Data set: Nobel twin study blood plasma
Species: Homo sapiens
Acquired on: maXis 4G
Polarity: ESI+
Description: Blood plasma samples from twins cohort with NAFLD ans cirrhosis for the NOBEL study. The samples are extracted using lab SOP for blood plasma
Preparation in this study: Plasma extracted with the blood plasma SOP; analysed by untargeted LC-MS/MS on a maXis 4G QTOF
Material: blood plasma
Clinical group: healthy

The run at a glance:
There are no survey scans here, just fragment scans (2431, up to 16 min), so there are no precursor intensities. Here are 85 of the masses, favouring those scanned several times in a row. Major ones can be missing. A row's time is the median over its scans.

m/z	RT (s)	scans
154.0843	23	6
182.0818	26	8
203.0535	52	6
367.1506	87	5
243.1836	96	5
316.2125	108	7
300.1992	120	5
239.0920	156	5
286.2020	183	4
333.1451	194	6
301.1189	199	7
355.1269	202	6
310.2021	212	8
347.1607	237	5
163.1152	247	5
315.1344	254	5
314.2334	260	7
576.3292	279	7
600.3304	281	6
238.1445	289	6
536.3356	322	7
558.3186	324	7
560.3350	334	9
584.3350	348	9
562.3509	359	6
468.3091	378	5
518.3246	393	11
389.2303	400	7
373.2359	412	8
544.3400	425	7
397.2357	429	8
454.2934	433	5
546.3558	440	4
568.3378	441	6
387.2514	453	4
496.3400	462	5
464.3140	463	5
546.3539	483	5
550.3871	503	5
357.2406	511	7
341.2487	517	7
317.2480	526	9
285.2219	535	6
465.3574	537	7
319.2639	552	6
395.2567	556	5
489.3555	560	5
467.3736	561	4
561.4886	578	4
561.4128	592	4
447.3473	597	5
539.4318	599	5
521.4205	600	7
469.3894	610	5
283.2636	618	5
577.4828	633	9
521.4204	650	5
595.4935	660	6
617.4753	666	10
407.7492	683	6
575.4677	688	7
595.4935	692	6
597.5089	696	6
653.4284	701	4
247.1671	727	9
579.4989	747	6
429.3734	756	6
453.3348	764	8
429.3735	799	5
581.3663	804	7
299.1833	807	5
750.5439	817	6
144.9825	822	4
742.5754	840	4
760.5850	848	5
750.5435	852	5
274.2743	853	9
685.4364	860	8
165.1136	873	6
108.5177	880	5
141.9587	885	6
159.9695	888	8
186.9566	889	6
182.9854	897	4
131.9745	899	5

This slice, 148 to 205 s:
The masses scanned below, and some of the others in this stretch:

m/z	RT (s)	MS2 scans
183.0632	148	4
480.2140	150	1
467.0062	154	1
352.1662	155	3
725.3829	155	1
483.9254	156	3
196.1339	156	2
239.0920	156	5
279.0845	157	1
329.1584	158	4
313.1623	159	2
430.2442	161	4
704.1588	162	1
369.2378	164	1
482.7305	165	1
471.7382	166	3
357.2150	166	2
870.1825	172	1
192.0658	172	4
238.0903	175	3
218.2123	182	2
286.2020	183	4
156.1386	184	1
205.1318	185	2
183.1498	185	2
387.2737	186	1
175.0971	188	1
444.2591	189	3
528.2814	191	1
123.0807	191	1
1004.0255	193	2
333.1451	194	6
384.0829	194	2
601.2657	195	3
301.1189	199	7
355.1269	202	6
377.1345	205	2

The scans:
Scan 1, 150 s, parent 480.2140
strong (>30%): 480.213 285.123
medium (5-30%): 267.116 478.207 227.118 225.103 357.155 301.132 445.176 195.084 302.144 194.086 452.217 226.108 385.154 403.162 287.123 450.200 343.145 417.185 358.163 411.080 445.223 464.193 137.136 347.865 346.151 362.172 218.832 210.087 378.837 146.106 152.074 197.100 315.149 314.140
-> Mass differences fit H2O + NH3 to 445.176.

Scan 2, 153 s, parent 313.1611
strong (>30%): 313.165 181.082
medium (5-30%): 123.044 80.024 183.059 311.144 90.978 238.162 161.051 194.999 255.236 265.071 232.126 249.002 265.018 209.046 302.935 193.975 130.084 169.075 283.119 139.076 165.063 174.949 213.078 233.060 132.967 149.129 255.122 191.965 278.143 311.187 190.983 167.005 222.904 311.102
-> Fragments with one fitting formula: 149.129 C6H17N2O2+, 80.024 C3H2N3+.

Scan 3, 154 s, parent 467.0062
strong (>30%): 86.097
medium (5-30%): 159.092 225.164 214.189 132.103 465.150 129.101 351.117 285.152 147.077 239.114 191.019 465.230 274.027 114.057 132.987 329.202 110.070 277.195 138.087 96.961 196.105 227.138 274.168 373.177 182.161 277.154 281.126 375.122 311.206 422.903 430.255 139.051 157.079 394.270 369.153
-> Fragments with one fitting formula: 159.092 C10H11N2+, 147.077 C5H11N2O3+, 132.103 C6H14NO2+, 86.097 C5H12N+.

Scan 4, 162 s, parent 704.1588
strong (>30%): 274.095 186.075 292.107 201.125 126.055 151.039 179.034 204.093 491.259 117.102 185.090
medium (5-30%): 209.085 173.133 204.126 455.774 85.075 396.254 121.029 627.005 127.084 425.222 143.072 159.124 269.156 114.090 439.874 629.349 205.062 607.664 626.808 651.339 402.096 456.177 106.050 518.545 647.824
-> Fragments with one fitting formula: 173.133 C13H17+, 159.124 C6H15N4O+, 117.102 C5H13N2O+, 106.050 C3H8NO3+.

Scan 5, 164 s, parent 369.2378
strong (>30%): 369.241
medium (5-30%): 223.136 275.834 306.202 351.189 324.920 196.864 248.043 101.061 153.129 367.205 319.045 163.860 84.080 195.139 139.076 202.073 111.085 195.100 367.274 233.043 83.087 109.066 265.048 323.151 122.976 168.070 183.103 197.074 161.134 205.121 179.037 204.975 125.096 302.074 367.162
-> Tentative composition C19H33N2O5+. This scan alone may not settle the call.

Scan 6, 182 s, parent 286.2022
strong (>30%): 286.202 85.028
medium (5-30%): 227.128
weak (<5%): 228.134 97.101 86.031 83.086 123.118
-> acylcarnitine; CAR 8:1; C15H27NO4; [M+H]+.
Fragment ions: 85.028 C4H5O2+; 97.101 C7H13+; 227.128 C12H19O4+; 286.202 C15H28NO4+ precursor

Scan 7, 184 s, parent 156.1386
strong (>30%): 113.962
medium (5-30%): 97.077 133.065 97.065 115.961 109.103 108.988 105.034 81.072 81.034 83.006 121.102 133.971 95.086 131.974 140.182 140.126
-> Tentative composition C9H18NO+. Some main peaks are unassigned, so the spectrum may be mixed.

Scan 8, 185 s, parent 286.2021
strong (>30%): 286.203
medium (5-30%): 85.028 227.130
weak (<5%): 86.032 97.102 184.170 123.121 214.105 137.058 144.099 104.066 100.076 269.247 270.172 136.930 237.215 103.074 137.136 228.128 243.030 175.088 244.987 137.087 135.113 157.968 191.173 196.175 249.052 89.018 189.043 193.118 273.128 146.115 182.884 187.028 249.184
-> The ion is C15H28NO4+. Class: Fatty Acyls.
Fragment ions: 85.028 C4H5O2+; 97.102 C7H13+; 100.076 C5H10NO+; 184.170 C11H22NO+; 270.172 C14H24NO4+; 286.203 C15H28NO4+ precursor

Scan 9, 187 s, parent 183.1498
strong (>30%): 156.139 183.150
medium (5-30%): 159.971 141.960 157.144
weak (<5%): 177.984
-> Ion C10H19N2O+, likely [M+H]+ of C10H18N2O; structure open.
Fragment ions: 156.139 C9H18NO+; 183.150 C10H19N2O+ precursor

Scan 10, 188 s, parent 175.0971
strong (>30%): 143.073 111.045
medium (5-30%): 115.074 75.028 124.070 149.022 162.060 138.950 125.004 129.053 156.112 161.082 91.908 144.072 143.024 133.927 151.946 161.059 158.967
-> The ion is C8H15O4+. This scan alone may not settle the call. Some main peaks are unassigned, so the spectrum may be mixed.

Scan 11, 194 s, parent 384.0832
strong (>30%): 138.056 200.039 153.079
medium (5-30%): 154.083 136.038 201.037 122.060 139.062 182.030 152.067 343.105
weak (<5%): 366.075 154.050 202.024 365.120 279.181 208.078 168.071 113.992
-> Level 2: Pantoprazole | C16H15F2N3O4S | [M+H]+ | COc1ccnc(CS(=O)c2nc3cc(OC(F)F)ccc3[nH]2)c1OC. Class: Benzimidazoles.
Fragment ions: 152.067 C3H10N3O4+

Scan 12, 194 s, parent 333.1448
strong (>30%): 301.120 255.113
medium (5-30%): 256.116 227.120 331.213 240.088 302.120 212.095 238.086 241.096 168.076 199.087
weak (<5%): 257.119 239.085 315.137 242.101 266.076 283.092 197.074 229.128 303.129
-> Ion C17H21N2O5+, likely [M+H]+ of C17H20N2O5; structure open.
Fragment ions: 199.087 C12H11N2O+; 238.086 C15H12NO2+; 240.088 C11H14NO5+; 255.113 C15H15N2O2+; 301.120 C16H17N2O4+

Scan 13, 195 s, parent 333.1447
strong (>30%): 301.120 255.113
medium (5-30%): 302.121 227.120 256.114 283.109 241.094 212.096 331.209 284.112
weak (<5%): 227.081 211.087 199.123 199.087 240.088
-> Ion C17H21N2O5+, likely [M+H]+ of C17H20N2O5; structure open.
Fragment ions: 199.087 C12H11N2O+; 199.123 C13H15N2+; 211.087 C13H11N2O+; 227.081 C13H11N2O2+; 255.113 C15H15N2O2+; 283.109 C16H15N2O3+; 301.120 C16H17N2O4+

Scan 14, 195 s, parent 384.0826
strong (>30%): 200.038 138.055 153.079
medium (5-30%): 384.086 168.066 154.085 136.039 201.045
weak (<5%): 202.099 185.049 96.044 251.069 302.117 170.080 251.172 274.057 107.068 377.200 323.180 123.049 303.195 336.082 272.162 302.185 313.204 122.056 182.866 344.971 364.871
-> Level 3: C16H15F2N3O4S | [M+H]+ | Pantoprazole or isomer | COc1ccnc(CS(=O)c2nc3cc(OC(F)F)ccc3[nH]2)c1OC.
Fragment ions: 136.039 C7H6NO2+; 138.055 C7H8NO2+; 200.038 C8H10NO3S+; 384.086 C16H16F2N3O4S+ precursor

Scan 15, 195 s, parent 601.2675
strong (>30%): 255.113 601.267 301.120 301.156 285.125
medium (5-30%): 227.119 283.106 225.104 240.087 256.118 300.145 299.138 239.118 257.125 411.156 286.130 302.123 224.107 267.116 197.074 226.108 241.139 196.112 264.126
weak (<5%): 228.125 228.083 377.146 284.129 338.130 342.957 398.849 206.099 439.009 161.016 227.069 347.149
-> Ion C33H37N4O7+, likely [M+H]+ of C33H36N4O7; structure open. Class: Tetrapyrroles and derivatives.
Fragment ions: 196.112 C14H14N+; 224.107 C15H14NO+; 227.119 C14H15N2O+; 228.083 C5H14N3O7+; 239.118 C15H15N2O+; 240.087 C11H14NO5+; 241.139 C8H21N2O6+; 255.113 C15H15N2O2+; 257.125 C10H17N4O4+; 267.116 C21H15+; 283.106 C13H17NO6+•; 284.129 C17H18NO3+; 285.125 C16H17N2O3+; 299.138 C17H19N2O3+; 300.145 C14H22NO6+; 301.120 C16H17N2O4+; 301.156 C17H21N2O3+; 338.130 C22H16N3O+; 377.146 C17H21N4O6+; 411.156 C22H23N2O6+; 601.267 C33H37N4O7+ precursor

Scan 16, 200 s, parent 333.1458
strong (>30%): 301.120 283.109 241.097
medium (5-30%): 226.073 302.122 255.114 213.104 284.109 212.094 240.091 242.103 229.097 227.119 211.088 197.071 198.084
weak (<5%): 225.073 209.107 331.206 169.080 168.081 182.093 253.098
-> Ion C17H21N2O5+, likely [M+H]+ of C17H20N2O5; structure open.
Fragment ions: 197.071 C12H9N2O+; 211.088 C13H11N2O+; 226.073 C13H10N2O2+•; 227.119 C14H15N2O+; 229.097 C13H13N2O2+; 241.097 C14H13N2O2+; 255.114 C15H15N2O2+; 283.109 C16H15N2O3+; 301.120 C16H17N2O4+

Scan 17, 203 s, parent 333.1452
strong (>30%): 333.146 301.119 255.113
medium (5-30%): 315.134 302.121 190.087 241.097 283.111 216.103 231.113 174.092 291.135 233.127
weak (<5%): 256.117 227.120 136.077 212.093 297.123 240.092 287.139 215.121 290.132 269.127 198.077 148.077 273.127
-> Ion C17H21N2O5+, likely [M+H]+ of C17H20N2O5; structure open.
Fragment ions: 136.077 C8H10NO+; 174.092 C11H12NO+; 190.087 C11H12NO2+; 212.093 C10H14NO4+; 216.103 C13H14NO2+; 231.113 C13H15N2O2+; 241.097 C14H13N2O2+; 255.113 C15H15N2O2+; 291.135 C15H19N2O4+; 301.119 C16H17N2O4+; 315.134 C17H19N2O4+; 333.146 C17H21N2O5+ precursor

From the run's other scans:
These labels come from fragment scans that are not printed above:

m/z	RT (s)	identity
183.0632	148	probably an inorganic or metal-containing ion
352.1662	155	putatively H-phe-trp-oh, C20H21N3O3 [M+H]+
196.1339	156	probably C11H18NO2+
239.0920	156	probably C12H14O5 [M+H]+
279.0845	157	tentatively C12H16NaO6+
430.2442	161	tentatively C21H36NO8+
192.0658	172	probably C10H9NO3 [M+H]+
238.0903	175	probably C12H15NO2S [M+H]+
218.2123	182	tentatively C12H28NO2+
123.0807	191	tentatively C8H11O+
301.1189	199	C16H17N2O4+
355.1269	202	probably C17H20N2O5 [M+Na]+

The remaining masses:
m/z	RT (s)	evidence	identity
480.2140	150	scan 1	no label
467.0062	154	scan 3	no label
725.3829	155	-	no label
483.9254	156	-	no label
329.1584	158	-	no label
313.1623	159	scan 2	no label
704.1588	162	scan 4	no label
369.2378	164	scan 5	tentatively C19H33N2O5+
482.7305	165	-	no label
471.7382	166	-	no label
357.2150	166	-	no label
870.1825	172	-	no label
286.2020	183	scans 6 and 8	CAR 8:1, C15H27NO4 [M+H]+
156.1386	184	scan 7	tentatively C9H18NO+ (the spectrum may be mixed)
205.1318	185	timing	probably [M+Na]+ of the molecule that gives 183.1498 (C10H18N2O)
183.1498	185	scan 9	probably C10H18N2O [M+H]+
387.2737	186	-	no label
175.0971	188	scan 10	probably C8H15O4+ (the spectrum may be mixed)
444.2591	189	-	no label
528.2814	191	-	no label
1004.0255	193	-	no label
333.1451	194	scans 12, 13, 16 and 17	probably C17H20N2O5 [M+H]+
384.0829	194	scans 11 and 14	putatively Pantoprazole, C16H15F2N3O4S [M+H]+
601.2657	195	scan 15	probably C33H36N4O7 [M+H]+
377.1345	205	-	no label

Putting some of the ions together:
- At 185 s, 2 masses probably come from one molecule, C10H18N2O: 183.1498 [M+H]+ and 205.1318 [M+Na]+.